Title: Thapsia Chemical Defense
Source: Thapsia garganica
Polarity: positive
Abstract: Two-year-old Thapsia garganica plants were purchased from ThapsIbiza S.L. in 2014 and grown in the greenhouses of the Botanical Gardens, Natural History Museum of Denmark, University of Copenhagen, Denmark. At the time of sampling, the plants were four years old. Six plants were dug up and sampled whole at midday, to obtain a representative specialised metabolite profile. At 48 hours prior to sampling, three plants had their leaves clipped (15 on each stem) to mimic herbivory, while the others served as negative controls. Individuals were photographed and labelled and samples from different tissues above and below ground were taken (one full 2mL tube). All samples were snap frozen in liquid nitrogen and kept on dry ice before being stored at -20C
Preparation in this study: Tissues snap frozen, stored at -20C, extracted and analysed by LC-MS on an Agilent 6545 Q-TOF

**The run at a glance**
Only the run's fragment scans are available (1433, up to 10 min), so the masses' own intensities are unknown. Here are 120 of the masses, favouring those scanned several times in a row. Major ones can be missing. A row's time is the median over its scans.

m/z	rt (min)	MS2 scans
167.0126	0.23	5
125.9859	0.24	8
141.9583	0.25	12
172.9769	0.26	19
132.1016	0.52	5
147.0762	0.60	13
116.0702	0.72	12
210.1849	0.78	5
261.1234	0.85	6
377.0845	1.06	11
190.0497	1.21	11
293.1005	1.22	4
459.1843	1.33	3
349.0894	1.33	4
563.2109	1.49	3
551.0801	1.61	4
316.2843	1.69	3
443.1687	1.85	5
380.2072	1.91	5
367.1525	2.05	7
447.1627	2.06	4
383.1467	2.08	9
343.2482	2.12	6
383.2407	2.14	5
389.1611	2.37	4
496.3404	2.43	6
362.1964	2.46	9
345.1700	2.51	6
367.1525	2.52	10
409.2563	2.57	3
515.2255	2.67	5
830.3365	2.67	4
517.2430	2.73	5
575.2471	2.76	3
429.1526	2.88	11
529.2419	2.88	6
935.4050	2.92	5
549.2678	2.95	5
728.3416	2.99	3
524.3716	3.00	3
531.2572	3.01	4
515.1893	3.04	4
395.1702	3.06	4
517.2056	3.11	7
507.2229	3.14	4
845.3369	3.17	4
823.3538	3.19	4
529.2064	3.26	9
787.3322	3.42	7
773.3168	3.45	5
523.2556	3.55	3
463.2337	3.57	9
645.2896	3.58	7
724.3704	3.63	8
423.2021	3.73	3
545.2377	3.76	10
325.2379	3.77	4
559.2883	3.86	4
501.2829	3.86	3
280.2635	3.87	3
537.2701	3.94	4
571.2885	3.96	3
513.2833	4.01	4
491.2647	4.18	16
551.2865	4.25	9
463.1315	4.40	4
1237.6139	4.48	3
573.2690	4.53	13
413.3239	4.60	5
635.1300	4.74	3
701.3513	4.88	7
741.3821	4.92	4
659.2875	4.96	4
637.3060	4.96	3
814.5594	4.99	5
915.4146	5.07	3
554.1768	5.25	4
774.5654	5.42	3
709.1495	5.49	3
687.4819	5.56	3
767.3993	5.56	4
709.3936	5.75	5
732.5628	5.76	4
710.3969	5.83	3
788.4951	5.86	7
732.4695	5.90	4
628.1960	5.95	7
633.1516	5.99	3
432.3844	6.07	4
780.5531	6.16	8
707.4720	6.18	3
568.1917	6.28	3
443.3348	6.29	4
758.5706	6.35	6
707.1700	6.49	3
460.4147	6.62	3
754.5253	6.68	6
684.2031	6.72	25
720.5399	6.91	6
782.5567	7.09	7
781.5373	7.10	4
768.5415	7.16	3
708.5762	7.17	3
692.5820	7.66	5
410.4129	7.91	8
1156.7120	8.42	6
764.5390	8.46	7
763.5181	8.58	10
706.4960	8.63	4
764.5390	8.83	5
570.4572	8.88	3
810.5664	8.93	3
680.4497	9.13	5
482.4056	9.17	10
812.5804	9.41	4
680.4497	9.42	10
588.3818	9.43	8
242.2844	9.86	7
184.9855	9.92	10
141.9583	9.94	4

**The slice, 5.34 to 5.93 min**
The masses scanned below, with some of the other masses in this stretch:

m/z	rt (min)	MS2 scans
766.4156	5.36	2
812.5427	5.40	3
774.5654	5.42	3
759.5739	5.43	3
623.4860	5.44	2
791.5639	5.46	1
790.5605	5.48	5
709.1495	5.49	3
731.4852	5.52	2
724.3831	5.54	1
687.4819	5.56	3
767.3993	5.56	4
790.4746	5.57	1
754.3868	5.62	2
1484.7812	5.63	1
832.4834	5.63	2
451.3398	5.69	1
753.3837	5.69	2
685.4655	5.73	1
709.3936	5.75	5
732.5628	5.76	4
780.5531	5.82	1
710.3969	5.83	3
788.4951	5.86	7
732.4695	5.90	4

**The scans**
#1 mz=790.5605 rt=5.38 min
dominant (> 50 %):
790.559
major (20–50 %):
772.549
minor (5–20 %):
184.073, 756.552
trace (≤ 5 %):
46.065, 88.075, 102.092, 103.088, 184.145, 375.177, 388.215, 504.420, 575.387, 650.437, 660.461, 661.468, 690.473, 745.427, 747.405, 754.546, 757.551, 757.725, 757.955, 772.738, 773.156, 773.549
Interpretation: Ion formula probably C42H81NO10P+.
Peak formulas, by exact mass: 102.092 C5H12NO+; 184.073 C5H15NO4P+; 772.549 C42H79NO9P+ (loss of H2O); 790.559 precursor

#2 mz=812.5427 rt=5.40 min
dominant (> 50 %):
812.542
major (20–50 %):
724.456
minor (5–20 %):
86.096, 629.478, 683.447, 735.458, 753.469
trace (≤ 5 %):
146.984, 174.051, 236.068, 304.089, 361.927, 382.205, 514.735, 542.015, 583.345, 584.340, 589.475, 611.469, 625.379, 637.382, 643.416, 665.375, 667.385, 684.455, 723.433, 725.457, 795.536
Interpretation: Ion formula C42H80NNaO10P+; adduct and structure open. Class: Glycerophospholipids. Another ion of the same compound would help confirm this.
Peak formulas, by exact mass: 86.096 C5H12N+; 146.984 C4H4O4P+; 589.475 C37H66O3P+; 637.382 C33H59NaO8P+ (loss of C9H21NO2); 753.469 C39H71NaO10P+ (loss of C3H9N); 795.536 C42H79NNaO9P+•; 812.542 precursor

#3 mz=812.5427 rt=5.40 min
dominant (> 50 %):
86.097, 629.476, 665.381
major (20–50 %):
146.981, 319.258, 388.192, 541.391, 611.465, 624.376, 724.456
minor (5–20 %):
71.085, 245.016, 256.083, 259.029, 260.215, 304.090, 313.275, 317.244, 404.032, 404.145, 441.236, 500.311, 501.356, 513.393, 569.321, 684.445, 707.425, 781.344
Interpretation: Ion formula probably C42H80NNaO10P+. Class: Glycerophospholipids. Another ion of the same compound would help confirm this.
Peak formulas, by exact mass: 71.085 C5H11+; 86.097 C5H12N+; 146.981 C2H5NaO4P+; 304.090 C10H20NNaO6P+; 313.275 C19H37O3+; 317.244 C19H34NaO2+; 569.321 C28H51NaO8P+; 624.376 C32H58NaO8P+•

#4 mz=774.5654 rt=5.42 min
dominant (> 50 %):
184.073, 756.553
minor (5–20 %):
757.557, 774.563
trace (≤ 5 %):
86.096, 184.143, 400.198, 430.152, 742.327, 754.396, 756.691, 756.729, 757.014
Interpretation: Ion C42H81NO9P+, likely [M+H]+ of C42H80NO9P; structure open. Class: Glycerophospholipids.
Peak formulas, by exact mass: 86.096 C5H12N+; 184.073 C5H15NO4P+; 756.553 C42H79NO8P+ (loss of H2O); 774.563 precursor

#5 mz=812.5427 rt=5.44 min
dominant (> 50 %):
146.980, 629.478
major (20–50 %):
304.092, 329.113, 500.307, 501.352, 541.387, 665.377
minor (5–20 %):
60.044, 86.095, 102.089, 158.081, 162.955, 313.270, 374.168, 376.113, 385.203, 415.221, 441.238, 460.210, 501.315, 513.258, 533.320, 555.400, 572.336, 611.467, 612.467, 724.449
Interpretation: Probably PC 34:2;O2, C42H80NO10P, as [M+Na]+. Another ion of the same compound would help confirm this.
Peak formulas, by exact mass: 60.044 C2H6NO+; 146.980 C3HNO6+•; 158.081 C7H12NO3+; 304.092 C10H20NNaO6P+; 460.210 C21H35NO8P+; 500.307 C24H48NNaO6P+; 513.258 C24H43NaO8P+; 724.449 C37H68NNaO9P+ (loss of C5H12O)

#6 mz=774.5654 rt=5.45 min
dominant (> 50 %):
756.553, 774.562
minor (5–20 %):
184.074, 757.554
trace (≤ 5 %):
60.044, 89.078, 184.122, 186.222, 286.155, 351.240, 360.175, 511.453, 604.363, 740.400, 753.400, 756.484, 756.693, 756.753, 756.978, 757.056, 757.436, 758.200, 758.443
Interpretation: Probably PC 34:2;O, C42H80NO9P, as [M+H]+.
Peak formulas, by exact mass: 184.074 C5H15NO4P+; 756.553 C42H79NO8P+ (loss of H2O); 774.562 precursor

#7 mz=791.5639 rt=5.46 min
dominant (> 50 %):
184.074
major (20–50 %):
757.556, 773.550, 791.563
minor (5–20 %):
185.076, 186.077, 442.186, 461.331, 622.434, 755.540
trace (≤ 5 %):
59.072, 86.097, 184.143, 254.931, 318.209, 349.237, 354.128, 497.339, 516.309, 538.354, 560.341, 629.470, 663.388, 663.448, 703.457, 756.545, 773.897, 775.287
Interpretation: A weak lead: PC 34:2;O2, C42H80NO10P, [M+H]+. The selected precursor is its M+1 isotope peak.

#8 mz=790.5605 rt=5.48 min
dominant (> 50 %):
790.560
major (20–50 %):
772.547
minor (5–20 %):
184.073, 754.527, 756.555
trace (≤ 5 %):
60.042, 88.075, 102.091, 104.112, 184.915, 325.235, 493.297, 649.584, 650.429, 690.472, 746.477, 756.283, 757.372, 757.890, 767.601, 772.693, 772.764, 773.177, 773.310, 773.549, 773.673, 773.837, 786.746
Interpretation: Appears at about the same time as scan 5, and together they fit one molecule, C42H80NO10P, as [M+Na]+ there and [M+H]+ here. That would make the ion C42H81NO10P+.
Peak formulas, by exact mass: 88.075 C4H10NO+; 102.091 C5H12NO+; 184.073 C5H15NO4P+; 325.235 C19H33O4+; 772.547 C42H79NO9P+ (loss of H2O); 790.560 precursor

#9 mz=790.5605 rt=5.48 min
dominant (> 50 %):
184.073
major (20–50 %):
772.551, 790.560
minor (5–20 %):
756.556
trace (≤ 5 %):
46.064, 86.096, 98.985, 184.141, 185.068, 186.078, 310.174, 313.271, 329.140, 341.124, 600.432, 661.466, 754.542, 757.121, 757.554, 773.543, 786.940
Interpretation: Elutes with scan 5, and the two masses fit one molecule, C42H80NO10P, as [M+Na]+ there and [M+H]+ here. Probably PC 34:2;O2, C42H80NO10P, as [M+H]+.
Peak formulas, by exact mass: 184.073 C5H15NO4P+; 772.551 C42H79NO9P+ (loss of H2O); 790.560 precursor

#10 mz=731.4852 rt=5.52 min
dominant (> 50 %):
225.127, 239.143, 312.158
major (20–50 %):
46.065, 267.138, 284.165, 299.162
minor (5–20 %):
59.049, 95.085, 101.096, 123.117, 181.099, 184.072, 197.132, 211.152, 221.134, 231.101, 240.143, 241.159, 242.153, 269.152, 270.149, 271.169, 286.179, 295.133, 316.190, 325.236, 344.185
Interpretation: Small ions: 123.117 C9H15+, 95.085 C7H11+, 59.049 C3H7O+, 46.065 C2H8N+. Formula candidates: C41H67N2O9+ 0.09. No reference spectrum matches.

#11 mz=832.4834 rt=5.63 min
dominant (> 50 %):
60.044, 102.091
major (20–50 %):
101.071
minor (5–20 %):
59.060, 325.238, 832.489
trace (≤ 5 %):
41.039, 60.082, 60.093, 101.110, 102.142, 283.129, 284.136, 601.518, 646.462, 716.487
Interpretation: Small ions: 102.091 C5H12NO+, 101.071 C4H9N2O+, 60.044 C2H6NO+, 59.060 C2H7N2+. No formula scored well. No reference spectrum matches.

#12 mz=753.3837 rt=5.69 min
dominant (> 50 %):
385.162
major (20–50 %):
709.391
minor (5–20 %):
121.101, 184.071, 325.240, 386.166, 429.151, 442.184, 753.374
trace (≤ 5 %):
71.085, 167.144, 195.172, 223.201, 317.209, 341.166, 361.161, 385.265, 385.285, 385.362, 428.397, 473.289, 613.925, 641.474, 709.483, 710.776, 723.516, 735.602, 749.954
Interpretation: Mass differences fit CO2 to 709.391. Small ions: 121.101 C9H13+. No formula scored well. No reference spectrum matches.

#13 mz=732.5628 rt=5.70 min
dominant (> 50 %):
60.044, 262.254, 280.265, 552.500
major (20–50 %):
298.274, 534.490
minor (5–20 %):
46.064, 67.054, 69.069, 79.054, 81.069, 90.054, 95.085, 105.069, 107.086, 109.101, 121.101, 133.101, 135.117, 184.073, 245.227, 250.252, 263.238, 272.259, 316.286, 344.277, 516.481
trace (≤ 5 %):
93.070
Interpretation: Ion formula C40H78NO10+; adduct and structure open. Class: Sphingolipids.
Peak formulas, by exact mass: 60.044 C2H6NO+; 67.054 C5H7+; 69.069 C5H9+; 79.054 C6H7+; 81.069 C6H9+; 90.054 C3H8NO2+; 93.070 C7H9+; 95.085 C7H11+; 105.069 C8H9+; 107.086 C8H11+; 109.101 C8H13+; 121.101 C9H13+; 133.101 C10H13+; 135.117 C10H15+; 245.227 C18H29+; 250.252 C17H32N+; 262.254 C18H32N+; 272.259 C16H34NO2+; 298.274 C18H36NO2+; 344.277 C19H38NO4+; 534.490 C34H64NO3+ (loss of C6H14O7); 552.500 C34H66NO4+ (loss of C6H12O6)

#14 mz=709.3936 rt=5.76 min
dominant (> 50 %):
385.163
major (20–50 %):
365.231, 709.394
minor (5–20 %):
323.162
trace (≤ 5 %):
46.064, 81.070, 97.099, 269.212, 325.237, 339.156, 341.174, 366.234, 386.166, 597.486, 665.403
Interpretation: Formula candidates: C41H57O10+ 0.52. If right, neutral C41H56O10, [M+H]+. If C41H57O10+: assigned product ions: 385.163 C22H25O6+, 365.231 C21H33O5+, 325.237 C19H33O4+, 323.162 C21H23O3+. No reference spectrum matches.

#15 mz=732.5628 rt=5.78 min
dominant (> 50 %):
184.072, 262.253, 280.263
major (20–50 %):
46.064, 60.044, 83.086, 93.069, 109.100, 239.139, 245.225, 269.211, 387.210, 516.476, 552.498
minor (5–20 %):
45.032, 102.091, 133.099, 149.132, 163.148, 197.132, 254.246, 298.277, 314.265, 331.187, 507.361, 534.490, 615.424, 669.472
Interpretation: Mass differences fit C6H12O6 to 552.498. Small ions: 163.148 C12H19+, 149.132 C11H17+, 109.100 C8H13+, 93.069 C7H9+, 83.086 C6H11+, 60.044 C2H6NO+, 46.064 C2H8N+. No formula scored well. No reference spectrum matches.

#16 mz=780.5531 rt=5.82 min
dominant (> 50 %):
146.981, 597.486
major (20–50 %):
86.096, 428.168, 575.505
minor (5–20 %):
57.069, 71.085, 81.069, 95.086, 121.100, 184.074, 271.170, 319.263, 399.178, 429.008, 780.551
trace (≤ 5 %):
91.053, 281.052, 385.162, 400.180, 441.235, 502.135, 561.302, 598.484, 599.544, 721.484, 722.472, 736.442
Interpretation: Ion C42H80NNaO8P+, likely [M+Na]+ of C42H80NO8P; structure open. Class: Glycerophospholipids.
Peak formulas, by exact mass: 57.069 C4H9+; 71.085 C5H11+; 81.069 C6H9+; 86.096 C5H12N+; 91.053 C7H7+; 95.086 C7H11+; 121.100 C9H13+; 146.981 C2H5NaO4P+; 271.170 C18H23O2+; 319.263 C21H35O2+; 780.551 precursor

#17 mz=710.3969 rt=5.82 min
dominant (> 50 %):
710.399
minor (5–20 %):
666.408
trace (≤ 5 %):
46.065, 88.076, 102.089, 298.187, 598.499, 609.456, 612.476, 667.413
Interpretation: Mass differences fit CO2 to 666.408. Small ions: 88.076 C4H10NO+, 46.065 C2H8N+. No formula scored well. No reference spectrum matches.

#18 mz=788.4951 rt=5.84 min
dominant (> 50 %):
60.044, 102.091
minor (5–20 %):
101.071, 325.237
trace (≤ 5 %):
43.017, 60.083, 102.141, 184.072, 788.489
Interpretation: Small ions: 101.071 C4H9N2O+, 60.044 C2H6NO+. No formula scored well. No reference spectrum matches.

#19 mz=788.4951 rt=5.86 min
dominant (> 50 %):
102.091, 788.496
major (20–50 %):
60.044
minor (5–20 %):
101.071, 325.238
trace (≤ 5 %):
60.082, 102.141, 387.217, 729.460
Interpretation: Small ions: 102.091 C5H12NO+, 101.071 C4H9N2O+, 60.044 C2H6NO+. No formula scored well. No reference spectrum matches.

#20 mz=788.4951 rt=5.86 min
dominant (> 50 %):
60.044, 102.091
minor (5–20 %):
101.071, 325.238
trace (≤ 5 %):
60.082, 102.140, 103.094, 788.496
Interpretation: Small ions: 101.071 C4H9N2O+, 60.044 C2H6NO+. No formula scored well. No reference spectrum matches.

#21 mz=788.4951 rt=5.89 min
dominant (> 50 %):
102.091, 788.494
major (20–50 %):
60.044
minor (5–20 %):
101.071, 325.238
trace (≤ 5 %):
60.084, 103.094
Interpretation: Small ions: 102.091 C5H12NO+, 101.071 C4H9N2O+, 60.044 C2H6NO+. No formula scored well. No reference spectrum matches.

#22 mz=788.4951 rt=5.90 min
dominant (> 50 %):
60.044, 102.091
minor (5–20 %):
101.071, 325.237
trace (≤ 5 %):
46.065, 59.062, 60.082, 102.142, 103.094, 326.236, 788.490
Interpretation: Small ions: 102.091 C5H12NO+, 101.071 C4H9N2O+, 60.044 C2H6NO+. No formula scored well. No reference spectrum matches.

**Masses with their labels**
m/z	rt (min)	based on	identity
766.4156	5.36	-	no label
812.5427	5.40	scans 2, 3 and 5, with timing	probably [M+Na]+ of the molecule that gives 790.5605 (likely PC 34:2;O2)
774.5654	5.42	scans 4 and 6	likely PC 34:2;O, C42H80NO9P [M+H]+
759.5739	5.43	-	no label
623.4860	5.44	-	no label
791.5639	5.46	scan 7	perhaps an isotope peak of C42H81NO10P+
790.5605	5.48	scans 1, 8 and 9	likely PC 34:2;O2, C42H80NO10P [M+H]+
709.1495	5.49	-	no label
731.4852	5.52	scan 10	no label
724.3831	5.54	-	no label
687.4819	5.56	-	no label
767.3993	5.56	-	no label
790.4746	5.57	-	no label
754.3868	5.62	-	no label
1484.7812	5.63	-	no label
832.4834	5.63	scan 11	no label
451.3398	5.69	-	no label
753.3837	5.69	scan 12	no label
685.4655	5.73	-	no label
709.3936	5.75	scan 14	no label
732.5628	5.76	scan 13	C40H78NO10+
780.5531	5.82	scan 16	probably C42H80NO8P [M+Na]+
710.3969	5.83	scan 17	no label
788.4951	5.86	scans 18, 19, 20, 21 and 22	no label
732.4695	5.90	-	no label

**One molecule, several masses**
- At 5.48 min, 2 masses probably come from one molecule, likely PC 34:2;O2 (C42H80NO10P): 790.5605 [M+H]+ and 812.5427 [M+Na]+.